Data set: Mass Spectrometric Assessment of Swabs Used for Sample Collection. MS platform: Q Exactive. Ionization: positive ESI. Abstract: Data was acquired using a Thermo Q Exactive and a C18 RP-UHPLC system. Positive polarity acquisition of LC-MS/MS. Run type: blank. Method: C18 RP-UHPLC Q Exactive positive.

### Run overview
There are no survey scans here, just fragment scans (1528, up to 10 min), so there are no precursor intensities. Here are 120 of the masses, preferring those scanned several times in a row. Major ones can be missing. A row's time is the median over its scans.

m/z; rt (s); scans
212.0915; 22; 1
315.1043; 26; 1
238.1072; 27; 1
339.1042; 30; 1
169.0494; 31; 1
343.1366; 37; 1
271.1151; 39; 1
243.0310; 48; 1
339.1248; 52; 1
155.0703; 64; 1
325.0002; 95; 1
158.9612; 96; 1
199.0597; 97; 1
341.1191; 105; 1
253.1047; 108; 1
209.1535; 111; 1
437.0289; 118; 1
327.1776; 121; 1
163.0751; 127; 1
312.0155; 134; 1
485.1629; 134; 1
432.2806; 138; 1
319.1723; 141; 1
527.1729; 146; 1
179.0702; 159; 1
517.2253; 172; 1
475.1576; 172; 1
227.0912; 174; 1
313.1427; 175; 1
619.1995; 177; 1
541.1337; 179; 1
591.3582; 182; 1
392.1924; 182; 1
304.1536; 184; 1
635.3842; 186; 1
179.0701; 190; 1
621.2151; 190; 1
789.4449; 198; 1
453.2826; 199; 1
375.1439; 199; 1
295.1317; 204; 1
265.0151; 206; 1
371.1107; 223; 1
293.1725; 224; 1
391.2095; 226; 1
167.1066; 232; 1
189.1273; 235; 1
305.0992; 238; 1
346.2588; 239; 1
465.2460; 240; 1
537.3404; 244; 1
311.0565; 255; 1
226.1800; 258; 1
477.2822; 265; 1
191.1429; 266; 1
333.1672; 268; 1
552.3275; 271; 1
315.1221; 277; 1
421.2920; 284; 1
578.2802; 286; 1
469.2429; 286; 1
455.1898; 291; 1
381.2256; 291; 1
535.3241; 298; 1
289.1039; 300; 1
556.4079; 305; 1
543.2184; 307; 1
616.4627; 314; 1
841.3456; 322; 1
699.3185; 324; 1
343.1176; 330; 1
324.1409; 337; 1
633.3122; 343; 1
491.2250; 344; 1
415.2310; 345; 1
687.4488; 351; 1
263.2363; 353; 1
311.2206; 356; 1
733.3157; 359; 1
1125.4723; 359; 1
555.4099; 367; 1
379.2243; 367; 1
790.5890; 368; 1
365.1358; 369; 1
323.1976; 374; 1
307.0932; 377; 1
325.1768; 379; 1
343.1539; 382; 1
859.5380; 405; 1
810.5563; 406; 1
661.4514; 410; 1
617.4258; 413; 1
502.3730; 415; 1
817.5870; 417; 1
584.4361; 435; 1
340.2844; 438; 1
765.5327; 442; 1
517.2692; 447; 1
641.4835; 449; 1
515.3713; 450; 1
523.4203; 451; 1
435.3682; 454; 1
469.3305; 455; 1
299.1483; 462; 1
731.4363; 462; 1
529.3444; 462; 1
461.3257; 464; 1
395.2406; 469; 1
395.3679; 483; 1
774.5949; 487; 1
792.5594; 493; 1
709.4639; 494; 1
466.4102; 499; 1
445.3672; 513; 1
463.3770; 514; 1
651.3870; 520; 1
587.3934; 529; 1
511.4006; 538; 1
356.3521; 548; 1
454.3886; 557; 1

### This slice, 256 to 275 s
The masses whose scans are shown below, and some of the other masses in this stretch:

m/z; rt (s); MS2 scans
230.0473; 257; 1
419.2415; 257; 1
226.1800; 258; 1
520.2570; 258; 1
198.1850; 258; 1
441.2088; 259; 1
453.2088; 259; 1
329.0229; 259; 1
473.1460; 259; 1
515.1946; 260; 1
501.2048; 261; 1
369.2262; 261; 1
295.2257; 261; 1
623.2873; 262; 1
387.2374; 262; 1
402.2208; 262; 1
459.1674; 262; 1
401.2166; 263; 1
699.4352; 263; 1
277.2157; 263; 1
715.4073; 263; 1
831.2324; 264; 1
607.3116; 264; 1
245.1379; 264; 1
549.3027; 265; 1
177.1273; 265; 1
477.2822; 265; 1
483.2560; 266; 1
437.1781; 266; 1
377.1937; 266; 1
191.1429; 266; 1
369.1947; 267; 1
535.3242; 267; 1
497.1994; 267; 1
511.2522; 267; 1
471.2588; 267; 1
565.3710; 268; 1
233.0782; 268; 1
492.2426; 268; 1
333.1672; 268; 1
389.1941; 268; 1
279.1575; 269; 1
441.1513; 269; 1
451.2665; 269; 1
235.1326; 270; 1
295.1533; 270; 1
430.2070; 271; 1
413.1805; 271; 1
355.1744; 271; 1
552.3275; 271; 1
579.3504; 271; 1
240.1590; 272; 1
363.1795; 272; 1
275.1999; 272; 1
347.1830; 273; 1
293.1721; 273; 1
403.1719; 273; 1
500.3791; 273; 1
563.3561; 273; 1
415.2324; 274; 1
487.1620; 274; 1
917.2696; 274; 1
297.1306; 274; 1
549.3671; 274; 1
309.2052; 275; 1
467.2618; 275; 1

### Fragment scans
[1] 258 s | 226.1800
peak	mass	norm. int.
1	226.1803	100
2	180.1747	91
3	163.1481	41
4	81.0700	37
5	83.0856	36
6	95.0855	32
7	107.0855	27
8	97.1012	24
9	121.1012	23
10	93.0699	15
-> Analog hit: FA 13:1;O2 | [M+H-H2O]+ | delta -0.9840 | +HN -O. Ion formula C13H24NO2+. Most simply O replaced by NH (such as acid to amide), position undetermined. The link is tentative.
Peak assignments: 81.0700: C6H9+; 83.0856: C6H11+; 93.0699: C7H9+; 95.0855: C7H11+; 97.1012: C7H13+; 107.0855: C8H11+; 121.1012: C9H13+; 163.1481: C12H19+; 180.1747: C12H22N+; 226.1803: C13H24NO2+ (precursor)

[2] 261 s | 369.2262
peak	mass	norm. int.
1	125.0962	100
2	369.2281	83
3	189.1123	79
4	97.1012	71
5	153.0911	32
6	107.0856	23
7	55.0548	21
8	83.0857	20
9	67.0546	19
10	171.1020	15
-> Ion formula C20H33O6+; adduct and structure open. Confidence 0.98.
Peak assignments: 55.0548: C4H7+; 67.0546: C5H7+; 83.0857: C6H11+; 97.1012: C7H13+; 107.0856: C8H11+; 125.0962: C8H13O+; 153.0911: C9H13O2+; 171.1020: C9H15O3+; 189.1123: C9H17O4+; 369.2281: C20H33O6+ (precursor)

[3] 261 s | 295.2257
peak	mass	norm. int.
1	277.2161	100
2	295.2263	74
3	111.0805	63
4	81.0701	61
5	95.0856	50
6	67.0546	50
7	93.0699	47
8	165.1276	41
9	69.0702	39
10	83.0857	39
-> Ion formula C18H31O3+; adduct and structure open. Confidence 1.00.
Peak assignments: 67.0546: C5H7+; 69.0702: C5H9+; 81.0701: C6H9+; 83.0857: C6H11+; 93.0699: C7H9+; 95.0856: C7H11+; 111.0805: C7H11O+; 165.1276: C11H17O+; 277.2161: C18H29O2+; 295.2263: C18H31O3+ (precursor)

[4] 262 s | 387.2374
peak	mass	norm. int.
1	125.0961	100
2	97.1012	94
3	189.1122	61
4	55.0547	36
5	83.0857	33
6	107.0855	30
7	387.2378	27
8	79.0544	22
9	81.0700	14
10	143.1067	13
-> Ion formula C20H35O7+; adduct and structure open. Confidence 1.00.
Peak assignments: 55.0547: C4H7+; 79.0544: C6H7+; 81.0700: C6H9+; 83.0857: C6H11+; 97.1012: C7H13+; 107.0855: C8H11+; 125.0961: C8H13O+; 143.1067: C8H15O2+; 189.1122: C9H17O4+; 387.2378: C20H35O7+ (precursor)

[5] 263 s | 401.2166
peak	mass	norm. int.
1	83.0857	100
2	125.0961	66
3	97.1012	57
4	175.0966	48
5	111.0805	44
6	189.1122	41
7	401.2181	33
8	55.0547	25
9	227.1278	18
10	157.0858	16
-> Tentative composition C20H33O8+. Confidence 0.70.
Peak assignments: 55.0547: C4H7+; 83.0857: C6H11+; 97.1012: C7H13+; 111.0805: C7H11O+; 125.0961: C8H13O+; 157.0858: C8H13O3+; 175.0966: C8H15O4+; 189.1122: C9H17O4+; 227.1278: C12H19O4+; 401.2181: C20H33O8+ (precursor)

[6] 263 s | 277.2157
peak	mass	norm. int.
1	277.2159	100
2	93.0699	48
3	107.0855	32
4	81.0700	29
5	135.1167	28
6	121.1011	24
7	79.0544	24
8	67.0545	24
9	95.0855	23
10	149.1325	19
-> Ion formula C18H29O2+; adduct and structure open. Confidence 1.00.
Peak assignments: 67.0545: C5H7+; 79.0544: C6H7+; 81.0700: C6H9+; 93.0699: C7H9+; 95.0855: C7H11+; 107.0855: C8H11+; 121.1011: C9H13+; 135.1167: C10H15+; 149.1325: C11H17+; 277.2159: C18H29O2+ (precursor)

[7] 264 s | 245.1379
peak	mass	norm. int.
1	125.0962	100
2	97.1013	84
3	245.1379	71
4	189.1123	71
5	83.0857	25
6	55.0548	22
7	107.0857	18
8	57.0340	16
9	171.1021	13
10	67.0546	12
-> Ion formula C12H21O5+; adduct and structure open. Confidence 1.00.
Peak assignments: 55.0548: C4H7+; 57.0340: C3H5O+; 67.0546: C5H7+; 83.0857: C6H11+; 97.1013: C7H13+; 107.0857: C8H11+; 125.0962: C8H13O+; 171.1021: C9H15O3+; 189.1123: C9H17O4+; 245.1379: C12H21O5+ (precursor)

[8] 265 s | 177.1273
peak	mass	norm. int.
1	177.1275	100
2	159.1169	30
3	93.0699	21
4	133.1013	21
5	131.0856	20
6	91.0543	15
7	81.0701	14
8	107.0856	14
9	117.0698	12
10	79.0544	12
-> Ion formula C12H17O+; adduct and structure open. Confidence 1.00.
Peak assignments: 79.0544: C6H7+; 81.0701: C6H9+; 91.0543: C7H7+; 93.0699: C7H9+; 107.0856: C8H11+; 117.0698: C9H9+; 131.0856: C10H11+; 133.1013: C10H13+; 159.1169: C12H15+; 177.1275: C12H17O+ (precursor)

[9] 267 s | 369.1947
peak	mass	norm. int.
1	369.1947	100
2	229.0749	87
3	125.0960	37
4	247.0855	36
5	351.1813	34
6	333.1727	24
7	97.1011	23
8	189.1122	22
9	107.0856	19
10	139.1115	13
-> Low-mass fragments fit 107.0856 C8H11+, 97.1011 C7H13+. Ranked ion formulas (unconfirmed): C17H29N4O3S+ 0.27; C16H35O5P2+ 0.18. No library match.

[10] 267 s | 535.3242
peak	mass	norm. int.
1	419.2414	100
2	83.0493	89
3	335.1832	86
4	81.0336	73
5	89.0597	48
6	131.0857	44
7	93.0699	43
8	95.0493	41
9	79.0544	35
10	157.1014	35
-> Low-mass fragments fit 157.1014 C12H13+, 131.0857 C10H11+, 95.0493 C6H7O+, 93.0699 C7H9+, 89.0597 C4H9O2+, 83.0493 C5H7O+, 81.0336 C5H5O+, 79.0544 C6H7+. Often a marker: 89.0597 (polyethylene glycol unit); isomers are possible. Ranked ion formulas (unconfirmed): C28H48NaO8+ 0.23. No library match.

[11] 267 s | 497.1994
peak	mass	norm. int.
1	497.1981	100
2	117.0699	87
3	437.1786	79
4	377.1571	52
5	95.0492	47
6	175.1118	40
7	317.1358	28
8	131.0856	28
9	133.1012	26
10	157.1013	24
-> C22H34NaO11+; most likely C22H34O11 as [M+Na]+. No structure assigned. Confidence 0.81.
Peak assignments: 95.0492: C6H7O+; 117.0699: C9H9+; 131.0856: C10H11+; 133.1012: C10H13+; 157.1013: C12H13+; 175.1118: C12H15O+; 317.1358: C16H22NaO5+; 377.1571: C18H26NaO7+; 437.1786: C20H30NaO9+; 497.1981: C22H34NaO11+ (precursor)

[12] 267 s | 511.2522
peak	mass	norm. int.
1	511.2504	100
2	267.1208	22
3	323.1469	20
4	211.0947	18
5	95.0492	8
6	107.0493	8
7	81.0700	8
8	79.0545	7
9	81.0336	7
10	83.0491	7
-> Tentative composition C24H40NaO10+. This scan alone may not settle the call. Confidence 0.81.
Peak assignments: 79.0545: C6H7+; 81.0336: C5H5O+; 81.0700: C6H9+; 83.0491: C5H7O+; 95.0492: C6H7O+; 107.0493: C7H7O+; 211.0947: C9H16NaO4+; 267.1208: C12H20NaO5+; 323.1469: C15H24NaO6+; 511.2504: C24H40NaO10+ (precursor)

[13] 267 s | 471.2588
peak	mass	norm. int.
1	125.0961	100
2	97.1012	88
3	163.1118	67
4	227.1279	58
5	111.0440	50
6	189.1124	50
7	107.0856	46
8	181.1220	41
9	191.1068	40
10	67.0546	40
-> Tentative composition C24H39O9+. Confidence 0.88.
Peak assignments: 67.0546: C5H7+; 97.1012: C7H13+; 107.0856: C8H11+; 111.0440: C6H7O2+; 125.0961: C8H13O+; 163.1118: C11H15O+; 181.1220: C11H17O2+; 189.1124: C9H17O4+; 191.1068: C12H15O2+; 227.1279: C12H19O4+

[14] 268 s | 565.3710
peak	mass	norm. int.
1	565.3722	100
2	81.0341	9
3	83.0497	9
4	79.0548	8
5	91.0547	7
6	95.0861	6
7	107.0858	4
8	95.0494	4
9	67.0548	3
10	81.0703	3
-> Low-mass fragments fit 107.0858 C8H11+, 95.0861 C7H11+, 95.0494 C6H7O+, 91.0547 C7H7+, 83.0497 C5H7O+, 81.0703 C6H9+, 81.0341 C5H5O+, 79.0548 C6H7+, 67.0548 C5H7+. Often a marker: 91.0547 (benzyl or tropylium); isomers are possible. Ranked ion formulas (unconfirmed): C32H53O8+ 0.38. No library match.

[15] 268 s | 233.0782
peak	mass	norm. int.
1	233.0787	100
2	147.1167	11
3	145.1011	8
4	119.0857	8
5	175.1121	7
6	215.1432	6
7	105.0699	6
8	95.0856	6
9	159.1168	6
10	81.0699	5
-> Tentative composition C11H14NaO4+. Confidence 0.59.
Peak assignments: 81.0699: C6H9+; 95.0856: C7H11+; 105.0699: C8H9+; 119.0857: C9H11+; 233.0787: C11H14NaO4+ (precursor)

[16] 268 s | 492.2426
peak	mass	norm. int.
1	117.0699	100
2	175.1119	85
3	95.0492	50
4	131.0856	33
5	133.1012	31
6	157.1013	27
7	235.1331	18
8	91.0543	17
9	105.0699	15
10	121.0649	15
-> Elutes with scan 11, and the two masses fit one molecule, C22H34O11, as [M+Na]+ there and [M+NH4]+ here. The ion is then C22H38NO11+.
Peak assignments: 91.0543: C7H7+; 95.0492: C6H7O+; 105.0699: C8H9+; 117.0699: C9H9+; 121.0649: C8H9O+; 131.0856: C10H11+; 133.1012: C10H13+; 157.1013: C12H13+; 175.1119: C12H15O+; 235.1331: C14H19O3+

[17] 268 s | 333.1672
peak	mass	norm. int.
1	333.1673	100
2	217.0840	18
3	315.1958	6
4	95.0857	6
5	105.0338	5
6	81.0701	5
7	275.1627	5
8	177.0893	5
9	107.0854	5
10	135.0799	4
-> Ion formula C17H26NaO5+; adduct and structure open. Confidence 0.91.
Peak assignments: 81.0701: C6H9+; 95.0857: C7H11+; 105.0338: C7H5O+; 107.0854: C8H11+; 135.0799: C9H11O+; 177.0893: C9H14NaO2+; 217.0840: C11H14NaO3+; 275.1627: C15H24NaO3+; 333.1673: C17H26NaO5+ (precursor)

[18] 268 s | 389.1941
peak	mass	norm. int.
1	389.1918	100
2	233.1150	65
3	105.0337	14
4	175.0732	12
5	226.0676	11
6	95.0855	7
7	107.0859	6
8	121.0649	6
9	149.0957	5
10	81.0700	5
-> Tentative composition C20H30NaO6+. This scan alone may not settle the call. Confidence 0.78.
Peak assignments: 81.0700: C6H9+; 95.0855: C7H11+; 105.0337: C7H5O+; 107.0859: C8H11+; 121.0649: C8H9O+; 149.0957: C10H13O+; 175.0732: C9H12NaO2+; 233.1150: C12H18NaO3+; 389.1918: C20H30NaO6+ (precursor)

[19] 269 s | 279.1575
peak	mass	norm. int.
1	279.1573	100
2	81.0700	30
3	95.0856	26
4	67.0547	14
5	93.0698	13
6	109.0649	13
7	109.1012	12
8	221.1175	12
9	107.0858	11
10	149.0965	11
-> Ranked ion formulas (unconfirmed): C16H23O4+ 0.62. Under C16H23O4+: fragment formulas: 221.1175 C13H17O3+, 149.0965 C10H13O+, 109.1012 C8H13+, 109.0649 C7H9O+, 107.0858 C8H11+, 95.0856 C7H11+, 93.0698 C7H9+, 81.0700 C6H9+, 67.0547 C5H7+. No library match. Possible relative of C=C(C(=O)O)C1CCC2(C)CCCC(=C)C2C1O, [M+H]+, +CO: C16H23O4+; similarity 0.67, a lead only.

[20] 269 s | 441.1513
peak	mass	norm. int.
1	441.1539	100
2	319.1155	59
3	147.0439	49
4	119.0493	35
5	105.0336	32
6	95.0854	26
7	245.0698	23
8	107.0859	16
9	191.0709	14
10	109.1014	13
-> Tentative composition C22H26NaO8+. Confidence 0.86.
Peak assignments: 95.0854: C7H11+; 105.0336: C7H5O+; 107.0859: C8H11+; 109.1014: C8H13+; 119.0493: C8H7O+; 147.0439: C9H7O2+; 191.0709: C11H11O3+; 319.1155: C15H20NaO6+; 441.1539: C22H26NaO8+ (precursor)

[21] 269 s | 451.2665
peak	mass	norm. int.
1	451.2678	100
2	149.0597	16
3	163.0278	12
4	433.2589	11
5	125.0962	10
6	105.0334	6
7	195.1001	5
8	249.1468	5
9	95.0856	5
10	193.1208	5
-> Low-mass fragments fit 125.0962 C8H13O+, 95.0856 C7H11+. Formula: undetermined. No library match.

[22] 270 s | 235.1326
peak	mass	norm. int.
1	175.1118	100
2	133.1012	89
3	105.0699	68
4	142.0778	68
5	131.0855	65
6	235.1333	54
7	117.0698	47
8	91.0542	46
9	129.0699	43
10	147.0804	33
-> Ion formula C14H19O3+; adduct and structure open. Confidence 1.00.
Peak assignments: 91.0542: C7H7+; 105.0699: C8H9+; 117.0698: C9H9+; 129.0699: C10H9+; 131.0855: C10H11+; 133.1012: C10H13+; 142.0778: C11H10+•; 147.0804: C10H11O+; 175.1118: C12H15O+; 235.1333: C14H19O3+ (precursor)

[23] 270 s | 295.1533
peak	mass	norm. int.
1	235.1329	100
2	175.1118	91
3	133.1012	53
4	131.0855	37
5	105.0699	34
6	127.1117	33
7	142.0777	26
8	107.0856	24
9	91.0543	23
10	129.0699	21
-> C16H23O5+; most likely C16H22O5 as [M+H]+. No structure assigned. Confidence 0.96.
Peak assignments: 91.0543: C7H7+; 105.0699: C8H9+; 107.0856: C8H11+; 127.1117: C8H15O+; 129.0699: C10H9+; 131.0855: C10H11+; 133.1012: C10H13+; 142.0777: C11H10+•; 175.1118: C12H15O+; 235.1329: C14H19O3+

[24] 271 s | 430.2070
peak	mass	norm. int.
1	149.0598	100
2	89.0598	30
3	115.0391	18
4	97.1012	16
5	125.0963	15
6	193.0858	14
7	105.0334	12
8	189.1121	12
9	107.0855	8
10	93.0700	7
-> C20H32NO9+; most likely C20H28O9 as [M+NH4]+. No structure assigned. Confidence 0.90.
Peak assignments: 89.0598: C4H9O2+; 93.0700: C7H9+; 97.1012: C7H13+; 105.0334: C7H5O+; 107.0855: C8H11+; 115.0391: C5H7O3+; 125.0963: C8H13O+; 149.0598: C9H9O2+; 189.1121: C9H17O4+; 193.0858: C11H13O3+
Candidates for C20H28O9 [M+NH4]+, with the chance of each: O=C(CCCC(=O)OCCOCCOC(=O)c1ccccc1)OCCOCCO (in silico), p=0.11; none of these, p=0.89

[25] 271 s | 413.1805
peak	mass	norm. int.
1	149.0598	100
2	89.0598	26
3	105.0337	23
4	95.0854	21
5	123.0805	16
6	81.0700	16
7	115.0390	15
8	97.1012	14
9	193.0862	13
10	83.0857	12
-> Appears at about the same time as scan 24, and the two masses fit one molecule, C20H28O9, as [M+NH4]+ there and [M+H]+ here. The ion is then C20H29O9+.
Peak assignments: 81.0700: C6H9+; 83.0857: C6H11+; 89.0598: C4H9O2+; 95.0854: C7H11+; 97.1012: C7H13+; 105.0337: C7H5O+; 115.0390: C5H7O3+; 123.0805: C8H11O+; 149.0598: C9H9O2+; 193.0862: C11H13O3+

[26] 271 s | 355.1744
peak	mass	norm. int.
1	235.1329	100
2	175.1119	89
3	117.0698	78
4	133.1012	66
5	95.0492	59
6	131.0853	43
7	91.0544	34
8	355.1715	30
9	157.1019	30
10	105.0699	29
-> C18H27O7+; most likely C18H26O7 as [M+H]+. No structure assigned. Confidence 0.95.
Peak assignments: 91.0544: C7H7+; 95.0492: C6H7O+; 105.0699: C8H9+; 117.0698: C9H9+; 131.0853: C10H11+; 133.1012: C10H13+; 157.1019: C12H13+; 175.1119: C12H15O+; 235.1329: C14H19O3+; 355.1715: C18H27O7+ (precursor)

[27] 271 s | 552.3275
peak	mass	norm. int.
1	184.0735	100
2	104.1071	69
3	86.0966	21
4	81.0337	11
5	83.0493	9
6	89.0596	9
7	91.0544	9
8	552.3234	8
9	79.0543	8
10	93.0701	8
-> A weak lead: PC 18:1;O, C26H50NO9P, [M+H]+. Confidence 0.71.
Peak assignments: 79.0543: C6H7+; 81.0337: C5H5O+; 83.0493: C5H7O+; 86.0966: C5H12N+; 89.0596: C4H9O2+; 91.0544: C7H7+; 93.0701: C7H9+; 104.1071: C5H14NO+; 184.0735: C5H15NO4P+; 552.3234: C26H51NO9P+ (precursor)

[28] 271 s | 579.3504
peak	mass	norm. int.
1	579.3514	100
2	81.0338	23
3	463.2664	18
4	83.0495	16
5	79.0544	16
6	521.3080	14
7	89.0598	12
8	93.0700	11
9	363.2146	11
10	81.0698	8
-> Tentative composition C32H51O9+. This scan alone may not settle the call. Confidence 0.81.
Peak assignments: 79.0544: C6H7+; 81.0338: C5H5O+; 81.0698: C6H9+; 83.0495: C5H7O+; 93.0700: C7H9+; 579.3514: C32H51O9+ (precursor)

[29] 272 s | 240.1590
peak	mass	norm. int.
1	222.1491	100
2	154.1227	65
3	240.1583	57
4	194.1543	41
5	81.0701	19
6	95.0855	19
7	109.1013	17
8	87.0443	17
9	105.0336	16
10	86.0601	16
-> C13H22NO3+; most likely C13H21NO3 as [M+H]+. No structure assigned. Confidence 0.78.
Peak assignments: 81.0701: C6H9+; 86.0601: C4H8NO+; 87.0443: C4H7O2+; 95.0855: C7H11+; 105.0336: C7H5O+; 109.1013: C8H13+; 154.1227: C9H16NO+; 194.1543: C12H20NO+; 222.1491: C13H20NO2+; 240.1583: C13H22NO3+ (precursor)

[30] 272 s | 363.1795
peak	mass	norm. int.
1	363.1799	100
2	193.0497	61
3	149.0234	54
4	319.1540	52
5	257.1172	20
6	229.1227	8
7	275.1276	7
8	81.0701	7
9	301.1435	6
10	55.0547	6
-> Ion formula C20H27O6+; adduct and structure open. Confidence 0.99.
Peak assignments: 55.0547: C4H7+; 81.0701: C6H9+; 149.0234: C8H5O3+; 193.0497: C10H9O4+; 229.1227: C15H17O2+; 257.1172: C16H17O3+; 275.1276: C16H19O4+; 301.1435: C18H21O4+; 319.1540: C18H23O5+; 363.1799: C20H27O6+ (precursor)

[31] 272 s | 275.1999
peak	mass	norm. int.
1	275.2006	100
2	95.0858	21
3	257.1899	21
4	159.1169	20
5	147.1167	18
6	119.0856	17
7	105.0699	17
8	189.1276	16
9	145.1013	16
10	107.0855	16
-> Ion formula C18H27O2+; adduct and structure open. Confidence 1.00. Likely class: Fatty Acyls.
Peak assignments: 95.0858: C7H11+; 105.0699: C8H9+; 107.0855: C8H11+; 119.0856: C9H11+; 145.1013: C11H13+; 147.1167: C11H15+; 159.1169: C12H15+; 189.1276: C13H17O+; 257.1899: C18H25O+; 275.2006: C18H27O2+ (precursor)

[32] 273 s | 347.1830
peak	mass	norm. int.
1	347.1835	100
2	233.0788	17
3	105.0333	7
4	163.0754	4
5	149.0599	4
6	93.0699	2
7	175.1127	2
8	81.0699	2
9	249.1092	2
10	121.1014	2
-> Tentative composition C18H28NaO5+. This scan alone may not settle the call. Confidence 0.73.
Peak assignments: 81.0699: C6H9+; 93.0699: C7H9+; 105.0333: C7H5O+; 121.1014: C9H13+; 149.0599: C9H9O2+; 163.0754: C10H11O2+; 175.1127: C12H15O+; 233.0788: C11H14NaO4+; 249.1092: C12H18NaO4+; 347.1835: C18H28NaO5+ (precursor)

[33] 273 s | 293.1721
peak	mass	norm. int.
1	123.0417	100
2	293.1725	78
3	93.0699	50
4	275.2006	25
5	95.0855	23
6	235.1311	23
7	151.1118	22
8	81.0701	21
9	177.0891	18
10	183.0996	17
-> Tentative composition C15H26NaO4+. May be an in-source fragment. Confidence 0.76.
Peak assignments: 81.0701: C6H9+; 93.0699: C7H9+; 95.0855: C7H11+; 123.0417: C5H8NaO2+; 151.1118: C10H15O+; 177.0891: C9H14NaO2+; 183.0996: C8H16NaO3+; 235.1311: C12H20NaO3+; 293.1725: C15H26NaO4+ (precursor)

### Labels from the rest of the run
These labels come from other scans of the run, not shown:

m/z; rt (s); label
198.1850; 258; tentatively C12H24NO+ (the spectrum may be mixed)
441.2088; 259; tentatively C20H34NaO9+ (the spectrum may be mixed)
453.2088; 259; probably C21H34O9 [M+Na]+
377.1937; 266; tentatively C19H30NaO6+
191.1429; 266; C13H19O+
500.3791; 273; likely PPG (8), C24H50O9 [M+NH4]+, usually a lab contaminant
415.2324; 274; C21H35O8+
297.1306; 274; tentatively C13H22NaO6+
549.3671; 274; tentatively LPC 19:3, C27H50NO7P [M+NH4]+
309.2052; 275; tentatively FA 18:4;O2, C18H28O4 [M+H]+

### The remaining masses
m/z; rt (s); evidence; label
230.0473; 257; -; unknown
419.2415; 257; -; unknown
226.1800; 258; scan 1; C13H24NO2+
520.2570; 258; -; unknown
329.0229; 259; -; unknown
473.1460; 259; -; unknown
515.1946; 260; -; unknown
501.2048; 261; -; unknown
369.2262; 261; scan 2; C20H33O6+
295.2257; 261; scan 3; C18H31O3+
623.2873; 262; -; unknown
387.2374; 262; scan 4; C20H35O7+
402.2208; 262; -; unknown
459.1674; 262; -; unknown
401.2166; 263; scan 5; tentatively C20H33O8+
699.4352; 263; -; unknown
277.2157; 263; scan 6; C18H29O2+
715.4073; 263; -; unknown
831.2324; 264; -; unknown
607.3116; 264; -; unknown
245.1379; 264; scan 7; C12H21O5+
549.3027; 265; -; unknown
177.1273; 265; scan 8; C12H17O+
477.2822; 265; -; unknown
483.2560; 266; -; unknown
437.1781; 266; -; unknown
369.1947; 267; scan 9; unknown
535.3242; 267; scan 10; unknown
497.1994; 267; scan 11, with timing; probably [M+Na]+ of the molecule that gives 492.2426 (C22H34O11)
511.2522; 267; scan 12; tentatively C24H40NaO10+
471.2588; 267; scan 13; tentatively C24H39O9+
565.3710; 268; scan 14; unknown
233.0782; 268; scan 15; tentatively C11H14NaO4+
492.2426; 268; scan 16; probably C22H34O11 [M+NH4]+
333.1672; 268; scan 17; C17H26NaO5+
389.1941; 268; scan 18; tentatively C20H30NaO6+
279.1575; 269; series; probably a PEG-type polymer or detergent, one of a series 44.026 Da apart in neutral mass
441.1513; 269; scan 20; tentatively C22H26NaO8+
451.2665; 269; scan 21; unknown
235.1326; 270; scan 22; C14H19O3+, in a PEG-type series, so probably a contaminant
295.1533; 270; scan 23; probably C16H22O5 [M+H]+
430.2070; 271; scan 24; probably C20H28O9 [M+NH4]+
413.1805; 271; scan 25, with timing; probably [M+H]+ of the molecule that gives 430.2070 (C20H28O9)
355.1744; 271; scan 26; probably C18H26O7 [M+H]+
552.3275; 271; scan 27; tentatively PC 18:1;O, C26H50NO9P [M+H]+
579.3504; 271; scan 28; tentatively C32H51O9+
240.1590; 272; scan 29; probably C13H21NO3 [M+H]+
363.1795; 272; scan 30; C20H27O6+
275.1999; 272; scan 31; C18H27O2+
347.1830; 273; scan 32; tentatively C18H28NaO5+
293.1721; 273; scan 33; tentatively C15H26NaO4+
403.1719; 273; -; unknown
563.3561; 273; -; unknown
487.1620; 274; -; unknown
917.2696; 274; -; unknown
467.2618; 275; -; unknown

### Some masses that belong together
- At 268 s, 2 masses probably come from one molecule, C22H34O11: 492.2426 [M+NH4]+ and 497.1994 [M+Na]+.
- At 271 s, 2 masses probably come from one molecule, C20H28O9: 430.2070 [M+NH4]+ and 413.1805 [M+H]+.